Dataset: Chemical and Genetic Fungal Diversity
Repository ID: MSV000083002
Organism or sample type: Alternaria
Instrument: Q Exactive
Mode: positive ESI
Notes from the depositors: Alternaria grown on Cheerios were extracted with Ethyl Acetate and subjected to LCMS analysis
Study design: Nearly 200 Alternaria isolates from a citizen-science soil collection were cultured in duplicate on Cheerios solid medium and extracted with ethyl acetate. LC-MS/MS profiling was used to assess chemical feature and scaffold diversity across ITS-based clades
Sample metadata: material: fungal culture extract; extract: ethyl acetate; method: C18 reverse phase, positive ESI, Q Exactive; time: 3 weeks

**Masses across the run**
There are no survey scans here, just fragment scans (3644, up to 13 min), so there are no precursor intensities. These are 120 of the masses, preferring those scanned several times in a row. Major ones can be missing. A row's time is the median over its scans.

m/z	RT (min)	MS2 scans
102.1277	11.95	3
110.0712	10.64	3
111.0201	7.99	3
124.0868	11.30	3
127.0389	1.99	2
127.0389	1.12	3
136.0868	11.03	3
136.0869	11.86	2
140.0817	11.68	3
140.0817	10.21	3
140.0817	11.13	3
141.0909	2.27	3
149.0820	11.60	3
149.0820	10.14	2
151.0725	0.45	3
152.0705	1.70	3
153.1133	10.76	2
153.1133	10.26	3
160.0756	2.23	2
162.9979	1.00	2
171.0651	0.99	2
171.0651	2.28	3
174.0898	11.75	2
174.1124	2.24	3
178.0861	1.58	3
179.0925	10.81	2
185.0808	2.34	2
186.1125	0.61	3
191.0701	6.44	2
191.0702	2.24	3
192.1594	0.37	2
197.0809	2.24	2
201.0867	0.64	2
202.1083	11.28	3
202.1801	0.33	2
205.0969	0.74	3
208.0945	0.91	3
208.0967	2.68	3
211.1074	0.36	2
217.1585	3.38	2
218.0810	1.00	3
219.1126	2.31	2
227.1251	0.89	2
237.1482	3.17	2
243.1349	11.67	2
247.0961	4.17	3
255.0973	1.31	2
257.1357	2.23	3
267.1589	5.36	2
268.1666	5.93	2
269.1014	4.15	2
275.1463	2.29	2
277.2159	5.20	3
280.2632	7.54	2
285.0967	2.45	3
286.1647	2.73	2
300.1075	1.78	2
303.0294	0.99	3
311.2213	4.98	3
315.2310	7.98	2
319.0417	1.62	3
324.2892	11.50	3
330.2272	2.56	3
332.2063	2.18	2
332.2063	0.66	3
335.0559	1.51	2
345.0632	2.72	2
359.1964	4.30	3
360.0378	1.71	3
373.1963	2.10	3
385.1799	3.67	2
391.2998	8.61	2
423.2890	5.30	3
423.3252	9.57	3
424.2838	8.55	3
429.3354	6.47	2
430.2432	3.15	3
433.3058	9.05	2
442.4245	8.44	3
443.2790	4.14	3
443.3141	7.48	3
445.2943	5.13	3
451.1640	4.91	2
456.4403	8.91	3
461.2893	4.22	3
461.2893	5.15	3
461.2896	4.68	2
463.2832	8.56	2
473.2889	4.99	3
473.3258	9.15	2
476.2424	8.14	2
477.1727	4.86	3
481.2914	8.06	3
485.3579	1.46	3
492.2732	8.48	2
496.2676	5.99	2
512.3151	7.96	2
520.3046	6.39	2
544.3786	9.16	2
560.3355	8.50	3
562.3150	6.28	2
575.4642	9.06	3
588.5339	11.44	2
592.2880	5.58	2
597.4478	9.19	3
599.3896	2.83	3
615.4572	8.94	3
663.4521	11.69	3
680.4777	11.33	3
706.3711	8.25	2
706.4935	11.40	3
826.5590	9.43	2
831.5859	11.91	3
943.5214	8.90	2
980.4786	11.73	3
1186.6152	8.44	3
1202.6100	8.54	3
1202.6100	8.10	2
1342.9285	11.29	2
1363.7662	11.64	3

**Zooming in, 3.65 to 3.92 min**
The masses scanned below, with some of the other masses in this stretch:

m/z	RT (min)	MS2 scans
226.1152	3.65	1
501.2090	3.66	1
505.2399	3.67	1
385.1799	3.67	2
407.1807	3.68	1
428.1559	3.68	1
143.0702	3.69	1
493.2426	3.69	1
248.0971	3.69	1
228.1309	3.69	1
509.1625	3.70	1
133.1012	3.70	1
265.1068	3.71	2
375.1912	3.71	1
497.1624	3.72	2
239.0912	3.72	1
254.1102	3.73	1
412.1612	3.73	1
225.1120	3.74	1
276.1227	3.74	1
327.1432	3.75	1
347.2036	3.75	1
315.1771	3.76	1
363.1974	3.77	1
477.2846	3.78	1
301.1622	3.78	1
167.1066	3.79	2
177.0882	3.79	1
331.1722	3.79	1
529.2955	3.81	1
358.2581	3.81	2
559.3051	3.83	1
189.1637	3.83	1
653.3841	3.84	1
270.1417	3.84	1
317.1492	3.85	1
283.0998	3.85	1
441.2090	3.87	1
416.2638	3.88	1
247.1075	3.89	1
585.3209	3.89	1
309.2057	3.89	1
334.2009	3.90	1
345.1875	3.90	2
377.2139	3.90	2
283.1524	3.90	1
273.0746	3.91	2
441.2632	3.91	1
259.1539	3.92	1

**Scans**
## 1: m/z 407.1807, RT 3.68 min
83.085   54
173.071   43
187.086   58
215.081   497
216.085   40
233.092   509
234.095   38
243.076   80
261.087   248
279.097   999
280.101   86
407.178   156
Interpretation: Best ion formula, uncertain: C20H27N2O7+.
Assigned peaks: 83.085 C6H11+; 173.071 C10H9N2O+; 187.086 C11H11N2O+; 215.081 C12H11N2O2+; 233.092 C12H13N2O3+; 243.076 C13H11N2O3+; 261.087 C13H13N2O4+; 279.097 C13H15N2O5+; 407.178 C20H27N2O7+ precursor

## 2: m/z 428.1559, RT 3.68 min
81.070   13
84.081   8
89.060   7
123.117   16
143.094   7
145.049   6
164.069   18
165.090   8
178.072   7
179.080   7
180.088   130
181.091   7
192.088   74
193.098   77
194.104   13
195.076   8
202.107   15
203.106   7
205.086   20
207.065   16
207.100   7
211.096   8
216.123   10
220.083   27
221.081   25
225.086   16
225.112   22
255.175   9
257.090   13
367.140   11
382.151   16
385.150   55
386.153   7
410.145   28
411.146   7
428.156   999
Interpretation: Best ion formula, uncertain: C20H22N5O6+.
Assigned peaks: 81.070 C6H9+; 84.081 C5H10N+; 89.060 C4H9O2+; 123.117 C9H15+; 145.049 C6H9O4+; 164.069 C7H8N4O+•; 165.090 C10H13O2+; 178.072 C7H8N5O+; 180.088 C7H10N5O+; 192.088 C8H10N5O+; 195.076 C9H11N2O3+; 202.107 C9H16NO4+; 203.106 C13H15O2+; 205.086 C12H13O3+; 207.065 C11H11O4+; 211.096 C11H15O4+; 220.083 C9H10N5O2+; 221.081 C12H13O4+; 225.086 C8H11N5O3+•; 225.112 C12H17O4+; 367.140 C19H19N4O4+ (loss of CH3NO2); 382.151 C19H20N5O4+ (loss of CH2O2); 385.150 C19H21N4O5+ (loss of HNCO); 410.145 C20H20N5O5+ (loss of H2O); 428.156 C20H22N5O6+ precursor

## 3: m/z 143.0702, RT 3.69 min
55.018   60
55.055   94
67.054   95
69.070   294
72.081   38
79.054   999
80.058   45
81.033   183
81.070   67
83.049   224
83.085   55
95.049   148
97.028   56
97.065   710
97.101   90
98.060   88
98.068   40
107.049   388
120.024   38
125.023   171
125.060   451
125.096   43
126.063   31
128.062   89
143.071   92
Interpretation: Ion formula C7H11O3+; adduct and structure open.
Assigned peaks: 55.018 C3H3O+ (loss of C4H8O2); 55.055 C4H7+ (loss of C3H4O3); 67.054 C5H7+ (loss of C2H4O3); 69.070 C5H9+ (loss of C2H2O3); 79.054 C6H7+ (loss of CH2O2 + H2O); 81.033 C5H5O+ (loss of C2H6O2); 81.070 C6H9+ (loss of CH2O3); 83.049 C5H7O+ (loss of C2H4O2); 95.049 C6H7O+ (loss of CH4O2); 97.028 C5H5O2+ (loss of C2H6O); 97.065 C6H9O+ (loss of CH2O2); 107.049 C7H7O+ (loss of 2 H2O); 125.060 C7H9O2+ (loss of H2O); 143.071 C7H11O3+ precursor

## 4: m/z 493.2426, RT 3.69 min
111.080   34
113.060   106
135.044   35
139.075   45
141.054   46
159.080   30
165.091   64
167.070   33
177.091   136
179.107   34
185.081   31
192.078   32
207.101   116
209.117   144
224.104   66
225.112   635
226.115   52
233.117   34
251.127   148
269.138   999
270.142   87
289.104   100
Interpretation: Best ion formula, uncertain: C26H37O9+.
Assigned peaks: 113.060 C6H9O2+; 139.075 C8H11O2+; 141.054 C7H9O3+; 165.091 C10H13O2+; 177.091 C11H13O2+; 207.101 C12H15O3+; 209.117 C12H17O3+; 225.112 C12H17O4+; 251.127 C14H19O4+; 269.138 C14H21O5+

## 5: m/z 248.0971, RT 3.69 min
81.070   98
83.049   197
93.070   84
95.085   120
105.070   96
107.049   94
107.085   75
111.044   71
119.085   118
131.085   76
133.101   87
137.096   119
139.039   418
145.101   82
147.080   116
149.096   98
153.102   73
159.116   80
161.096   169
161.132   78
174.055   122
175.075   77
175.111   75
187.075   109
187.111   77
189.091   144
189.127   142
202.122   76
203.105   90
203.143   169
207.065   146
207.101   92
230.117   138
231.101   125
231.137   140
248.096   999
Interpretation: Formula: undetermined. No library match.

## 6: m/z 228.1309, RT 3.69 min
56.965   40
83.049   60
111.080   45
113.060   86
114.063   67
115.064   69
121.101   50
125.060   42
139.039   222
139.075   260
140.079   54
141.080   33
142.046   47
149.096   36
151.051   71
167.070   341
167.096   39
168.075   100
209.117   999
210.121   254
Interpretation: C12H19O4+; most likely C12H18O4 as [M+H]+. No structure assigned. What was isolated is the M+1 isotope of that ion.

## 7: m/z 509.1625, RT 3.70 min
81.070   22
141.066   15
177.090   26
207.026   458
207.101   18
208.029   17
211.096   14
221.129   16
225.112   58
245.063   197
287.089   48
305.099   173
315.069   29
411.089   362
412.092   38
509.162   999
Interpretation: Best ion formula, uncertain: C22H30NaO12+.
Assigned peaks: 81.070 C6H9+; 177.090 C11H13O2+; 207.026 C8H8NaO5+; 225.112 C12H17O4+; 245.063 C8H14NaO7+; 287.089 C14H16NaO5+; 305.099 C14H18NaO6+; 315.069 C11H16NaO9+; 411.089 C16H20NaO11+ (loss of C6H10O); 509.162 C22H30NaO12+ precursor

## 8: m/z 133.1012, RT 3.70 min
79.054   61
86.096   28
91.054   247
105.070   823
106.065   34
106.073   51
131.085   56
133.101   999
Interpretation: Ion formula C10H13+; adduct and structure open.
Assigned peaks: 79.054 C6H7+ (loss of C4H6); 91.054 C7H7+ (loss of C3H6); 105.070 C8H9+ (loss of C2H4); 133.101 C10H13+ precursor

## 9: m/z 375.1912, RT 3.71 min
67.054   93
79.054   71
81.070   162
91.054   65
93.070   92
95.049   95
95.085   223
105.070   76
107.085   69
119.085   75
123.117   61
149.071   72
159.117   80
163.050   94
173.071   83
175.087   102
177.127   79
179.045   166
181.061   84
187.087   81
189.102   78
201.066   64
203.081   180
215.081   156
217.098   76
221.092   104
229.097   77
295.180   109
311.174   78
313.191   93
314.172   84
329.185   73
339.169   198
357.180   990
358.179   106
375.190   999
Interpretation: Ion formula C20H27N2O5+; adduct and structure open.
Assigned peaks: 67.054 C5H7+; 79.054 C6H7+; 81.070 C6H9+; 91.054 C7H7+; 93.070 C7H9+; 95.049 C6H7O+; 95.085 C7H11+; 105.070 C8H9+; 107.085 C8H11+; 119.085 C9H11+; 123.117 C9H15+; 149.071 C8H9N2O+; 159.117 C12H15+; 163.050 C8H7N2O2+; 173.071 C10H9N2O+; 175.087 C10H11N2O+; 177.127 C12H17O+; 179.045 C8H7N2O3+; 181.061 C8H9N2O3+; 187.087 C11H11N2O+; 189.102 C11H13N2O+; 201.066 C11H9N2O2+; 203.081 C11H11N2O2+; 215.081 C12H11N2O2+; 217.098 C12H13N2O2+; 221.092 C11H13N2O3+; 229.097 C13H13N2O2+; 295.180 C19H23N2O+ (loss of CH4O4); 311.174 C19H23N2O2+ (loss of CH2O2 + H2O); 313.191 C19H25N2O2+ (loss of CH2O3); 329.185 C19H25N2O3+ (loss of CH2O2); 339.169 C20H23N2O3+ (loss of 2 H2O); 357.180 C20H25N2O4+ (loss of H2O); 375.190 C20H27N2O5+ precursor

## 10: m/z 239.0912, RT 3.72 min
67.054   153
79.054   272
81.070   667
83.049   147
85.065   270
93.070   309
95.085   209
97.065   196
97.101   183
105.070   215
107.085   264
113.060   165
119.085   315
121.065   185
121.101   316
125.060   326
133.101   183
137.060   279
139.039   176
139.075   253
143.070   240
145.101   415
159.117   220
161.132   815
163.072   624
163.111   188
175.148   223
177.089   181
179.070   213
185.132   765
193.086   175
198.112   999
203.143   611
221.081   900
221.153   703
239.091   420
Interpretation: Best ion formula, uncertain: C12H15O5+.
Assigned peaks: 67.054 C5H7+; 79.054 C6H7+; 81.070 C6H9+; 83.049 C5H7O+; 85.065 C5H9O+; 93.070 C7H9+; 95.085 C7H11+; 97.065 C6H9O+; 105.070 C8H9+; 107.085 C8H11+; 113.060 C6H9O2+; 119.085 C9H11+; 121.065 C8H9O+; 125.060 C7H9O2+; 133.101 C10H13+; 137.060 C8H9O2+; 139.039 C7H7O3+; 139.075 C8H11O2+; 143.070 C7H11O3+ (loss of C5H4O2); 179.070 C10H11O3+ (loss of C2H4O2); 193.086 C11H13O3+ (loss of CH2O2); 221.081 C12H13O4+ (loss of H2O); 239.091 C12H15O5+ precursor

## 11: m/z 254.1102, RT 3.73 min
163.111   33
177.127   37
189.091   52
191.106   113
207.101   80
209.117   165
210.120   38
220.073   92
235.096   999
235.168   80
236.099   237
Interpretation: C13H17O5+; most likely C13H16O5 as [M+H]+. No structure assigned. What was isolated is the M+1 isotope of that ion.

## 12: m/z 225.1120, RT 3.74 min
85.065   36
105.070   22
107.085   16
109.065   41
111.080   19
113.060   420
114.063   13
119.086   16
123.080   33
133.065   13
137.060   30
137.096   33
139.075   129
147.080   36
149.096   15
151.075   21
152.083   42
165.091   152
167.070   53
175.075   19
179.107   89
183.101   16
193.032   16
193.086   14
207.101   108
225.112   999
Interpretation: Ion formula C12H17O4+; adduct and structure open.
Assigned peaks: 85.065 C5H9O+; 105.070 C8H9+; 109.065 C7H9O+; 111.080 C7H11O+; 113.060 C6H9O2+; 123.080 C8H11O+; 137.060 C8H9O2+ (loss of C4H8O2); 137.096 C9H13O+ (loss of C3H4O3); 139.075 C8H11O2+ (loss of C4H6O2); 147.080 C10H11O+ (loss of C2H6O3); 151.075 C9H11O2+ (loss of C3H6O2); 152.083 C9H12O2+•; 165.091 C10H13O2+ (loss of C2H4O2); 167.070 C9H11O3+ (loss of C3H6O); 175.075 C11H11O2+; 179.107 C11H15O2+ (loss of CH2O2); 207.101 C12H15O3+ (loss of H2O); 225.112 C12H17O4+ precursor

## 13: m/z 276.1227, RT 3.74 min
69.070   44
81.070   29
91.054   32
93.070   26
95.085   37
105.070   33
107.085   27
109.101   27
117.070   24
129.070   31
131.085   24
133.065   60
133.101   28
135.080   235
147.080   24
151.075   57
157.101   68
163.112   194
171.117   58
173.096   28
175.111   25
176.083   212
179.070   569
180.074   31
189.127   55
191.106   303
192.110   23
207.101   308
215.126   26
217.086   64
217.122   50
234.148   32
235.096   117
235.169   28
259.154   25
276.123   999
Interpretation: Ion formula C15H18NO4+; adduct and structure open.
Assigned peaks: 69.070 C5H9+; 81.070 C6H9+; 91.054 C7H7+; 93.070 C7H9+; 95.085 C7H11+; 105.070 C8H9+; 107.085 C8H11+; 109.101 C8H13+; 117.070 C9H9+; 129.070 C10H9+; 131.085 C10H11+; 133.065 C9H9O+; 133.101 C10H13+; 135.080 C9H11O+; 147.080 C10H11O+; 151.075 C9H11O2+; 157.101 C12H13+; 163.112 C11H15O+; 171.117 C13H15+; 173.096 C12H13O+; 175.111 C12H15O+; 176.083 C11H12O2+•; 179.070 C10H11O3+ (loss of C5H7NO); 189.127 C13H17O+ (loss of C2HNO3); 191.106 C12H15O2+ (loss of C3H3NO2); 207.101 C12H15O3+ (loss of C3H3NO); 217.086 C13H13O3+ (loss of C2H5NO); 217.122 C14H17O2+ (loss of CHNO2); 235.096 C13H15O4+ (loss of C2H3N); 276.123 C15H18NO4+ precursor

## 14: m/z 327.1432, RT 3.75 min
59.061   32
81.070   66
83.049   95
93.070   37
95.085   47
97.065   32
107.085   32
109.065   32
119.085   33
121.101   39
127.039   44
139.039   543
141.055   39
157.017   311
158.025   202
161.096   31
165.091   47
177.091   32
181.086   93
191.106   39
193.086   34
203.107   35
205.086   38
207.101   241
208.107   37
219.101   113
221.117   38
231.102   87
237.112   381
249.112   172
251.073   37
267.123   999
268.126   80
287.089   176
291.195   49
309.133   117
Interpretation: C16H23O7+; most likely C16H22O7 as [M+H]+. No structure assigned.
Assigned peaks: 81.070 C6H9+; 83.049 C5H7O+; 95.085 C7H11+; 127.039 C6H7O3+; 139.039 C7H7O3+; 165.091 C10H13O2+; 181.086 C10H13O3+; 207.101 C12H15O3+; 219.101 C13H15O3+; 231.102 C14H15O3+; 237.112 C13H17O4+ (loss of C3H6O3); 249.112 C14H17O4+ (loss of C2H6O3); 267.123 C14H19O5+ (loss of C2H4O2); 309.133 C16H21O6+ (loss of H2O)

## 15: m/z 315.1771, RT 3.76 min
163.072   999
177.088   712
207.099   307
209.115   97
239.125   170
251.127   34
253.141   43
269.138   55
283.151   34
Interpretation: Ion formula C12H23N6O4+; adduct and structure open. Another ion of the same compound would help confirm this.
Assigned peaks: 163.072 C6H7N6+; 209.115 C8H13N6O+; 239.125 C9H15N6O2+ (loss of C3H8O2); 253.141 C10H17N6O2+ (loss of C2H6O2)

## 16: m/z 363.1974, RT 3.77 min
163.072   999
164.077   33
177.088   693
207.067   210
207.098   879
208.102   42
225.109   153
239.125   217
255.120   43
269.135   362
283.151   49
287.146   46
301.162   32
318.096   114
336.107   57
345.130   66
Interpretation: C13H27N6O6+; most likely C13H26N6O6 as [M+H]+. No structure assigned. Class: Organonitrogen compounds.
Structure candidates for C13H26N6O6 [M+H]+, most likely first: 46% COCN(CO)c1nc(N(CO)COC)nc(N(COC)COC)n1; 23% COCN(COC)c1nc(N(CO)CO)nc(N(COC)COC)n1; 31% not listed
Assigned peaks: 163.072 C6H7N6+; 177.088 C7H9N6+; 269.135 C10H17N6O3+; 283.151 C11H19N6O3+; 287.146 C10H19N6O4+ (loss of C3H8O2)

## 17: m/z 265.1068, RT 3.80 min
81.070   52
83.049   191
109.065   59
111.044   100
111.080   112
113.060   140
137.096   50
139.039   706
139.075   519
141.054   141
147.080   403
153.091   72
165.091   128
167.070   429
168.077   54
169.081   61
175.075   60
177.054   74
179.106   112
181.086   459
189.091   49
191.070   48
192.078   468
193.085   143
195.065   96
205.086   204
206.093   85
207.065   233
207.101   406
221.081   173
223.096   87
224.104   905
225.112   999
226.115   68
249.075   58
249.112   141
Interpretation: Ion formula C14H17O5+; adduct and structure open.
Assigned peaks: 81.070 C6H9+; 83.049 C5H7O+; 109.065 C7H9O+; 111.044 C6H7O2+; 111.080 C7H11O+; 113.060 C6H9O2+; 137.096 C9H13O+; 139.039 C7H7O3+; 139.075 C8H11O2+; 141.054 C7H9O3+; 147.080 C10H11O+; 153.091 C9H13O2+; 165.091 C10H13O2+; 167.070 C9H11O3+ (loss of C5H6O2); 175.075 C11H11O2+ (loss of C3H6O3); 177.054 C10H9O3+ (loss of C4H8O2); 179.106 C11H15O2+ (loss of C3H2O3); 181.086 C10H13O3+ (loss of C4H4O2); 189.091 C12H13O2+ (loss of C2H4O3); 191.070 C11H11O3+ (loss of C3H6O2); 192.078 C11H12O3+•; 193.085 C11H13O3+ (loss of C3H4O2); 195.065 C10H11O4+ (loss of C4H6O); 205.086 C12H13O3+ (loss of C2H4O2); 207.065 C11H11O4+ (loss of C3H6O); 207.101 C12H15O3+ (loss of C2H2O2); 221.081 C12H13O4+ (loss of C2H4O); 223.096 C12H15O4+ (loss of C2H2O); 224.104 C12H16O4+•; 249.075 C13H13O5+ (loss of CH4)

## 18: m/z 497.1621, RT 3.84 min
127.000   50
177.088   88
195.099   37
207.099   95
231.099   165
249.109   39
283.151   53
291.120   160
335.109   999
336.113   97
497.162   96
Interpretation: C21H30NaO12+; most likely C21H30O12 as [M+Na]+. No structure assigned.
Assigned peaks: 127.000 C3H4NaO4+; 177.088 C9H14NaO2+; 207.099 C10H16NaO3+; 231.099 C12H16NaO3+; 283.151 C13H24NaO5+; 291.120 C14H20NaO5+; 335.109 C15H20NaO7+; 497.162 C21H30NaO12+ precursor

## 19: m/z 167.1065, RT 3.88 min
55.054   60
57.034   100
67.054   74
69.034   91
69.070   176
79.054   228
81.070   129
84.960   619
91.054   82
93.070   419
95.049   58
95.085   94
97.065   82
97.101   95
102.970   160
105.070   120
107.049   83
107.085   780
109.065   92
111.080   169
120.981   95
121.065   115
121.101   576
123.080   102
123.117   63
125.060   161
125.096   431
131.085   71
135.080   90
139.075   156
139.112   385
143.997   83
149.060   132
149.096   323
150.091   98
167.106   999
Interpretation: Ion formula C10H15O2+; adduct and structure open.
Assigned peaks: 55.054 C4H7+; 57.034 C3H5O+; 67.054 C5H7+; 69.034 C4H5O+ (loss of C6H10O); 69.070 C5H9+ (loss of C5H6O2); 79.054 C6H7+ (loss of C4H8O2); 81.070 C6H9+ (loss of C4H6O2); 91.054 C7H7+ (loss of C3H8O2); 93.070 C7H9+ (loss of C3H6O2); 95.049 C6H7O+ (loss of C4H8O); 95.085 C7H11+ (loss of C3H4O2); 97.065 C6H9O+ (loss of C4H6O); 97.101 C7H13+ (loss of C3H2O2); 105.070 C8H9+ (loss of C2H6O2); 107.049 C7H7O+ (loss of C3H8O); 107.085 C8H11+ (loss of C2H4O2); 109.065 C7H9O+ (loss of C3H6O); 111.080 C7H11O+ (loss of C3H4O); 121.065 C8H9O+ (loss of C2H6O); 123.080 C8H11O+ (loss of C2H4O); 123.117 C9H15+ (loss of CO2); 125.060 C7H9O2+ (loss of C3H6); 125.096 C8H13O+ (loss of C2H2O); 131.085 C10H11+ (loss of 2 H2O); 135.080 C9H11O+ (loss of CH4O); 139.075 C8H11O2+ (loss of C2H4); 139.112 C9H15O+ (loss of CO); 149.096 C10H13O+ (loss of H2O); 167.106 C10H15O2+ precursor

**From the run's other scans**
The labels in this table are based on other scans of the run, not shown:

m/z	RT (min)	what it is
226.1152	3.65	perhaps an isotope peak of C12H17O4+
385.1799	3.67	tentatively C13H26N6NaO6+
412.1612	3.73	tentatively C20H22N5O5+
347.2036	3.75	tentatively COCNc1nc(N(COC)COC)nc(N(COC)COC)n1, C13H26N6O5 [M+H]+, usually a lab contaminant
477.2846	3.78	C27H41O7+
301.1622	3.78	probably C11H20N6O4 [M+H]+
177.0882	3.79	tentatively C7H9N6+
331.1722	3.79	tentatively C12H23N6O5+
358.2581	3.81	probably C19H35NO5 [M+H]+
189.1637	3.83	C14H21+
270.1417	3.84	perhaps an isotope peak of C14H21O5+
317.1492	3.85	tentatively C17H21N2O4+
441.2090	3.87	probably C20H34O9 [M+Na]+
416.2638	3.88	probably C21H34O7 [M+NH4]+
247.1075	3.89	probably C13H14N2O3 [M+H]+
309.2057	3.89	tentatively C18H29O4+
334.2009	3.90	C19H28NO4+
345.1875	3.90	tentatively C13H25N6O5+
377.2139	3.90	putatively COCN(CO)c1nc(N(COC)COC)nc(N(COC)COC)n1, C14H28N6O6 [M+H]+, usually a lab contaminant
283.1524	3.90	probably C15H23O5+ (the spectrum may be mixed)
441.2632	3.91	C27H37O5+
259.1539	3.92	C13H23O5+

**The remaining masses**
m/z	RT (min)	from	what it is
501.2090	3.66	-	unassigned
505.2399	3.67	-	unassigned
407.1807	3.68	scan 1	tentatively C20H27N2O7+
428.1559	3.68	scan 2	tentatively C20H22N5O6+
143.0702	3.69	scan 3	C7H11O3+
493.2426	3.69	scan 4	tentatively C26H37O9+
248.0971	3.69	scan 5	unassigned
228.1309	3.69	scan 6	perhaps an isotope peak of C12H19O4+
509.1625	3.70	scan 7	tentatively C22H30NaO12+
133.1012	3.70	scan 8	C10H13+
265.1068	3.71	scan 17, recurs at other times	C14H17O5+ (perhaps background, or a peak's tail)
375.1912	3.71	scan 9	C20H27N2O5+
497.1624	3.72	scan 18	probably C21H30O12 [M+Na]+
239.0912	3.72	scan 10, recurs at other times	tentatively C12H15O5+ (perhaps background, or a peak's tail)
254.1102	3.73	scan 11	perhaps an isotope peak of C13H17O5+
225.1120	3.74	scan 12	C12H17O4+
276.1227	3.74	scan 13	C15H18NO4+
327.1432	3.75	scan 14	probably C16H22O7 [M+H]+
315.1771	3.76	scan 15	probably C12H23N6O4+
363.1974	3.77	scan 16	probably C13H26N6O6 [M+H]+
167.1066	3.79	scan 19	C10H15O2+
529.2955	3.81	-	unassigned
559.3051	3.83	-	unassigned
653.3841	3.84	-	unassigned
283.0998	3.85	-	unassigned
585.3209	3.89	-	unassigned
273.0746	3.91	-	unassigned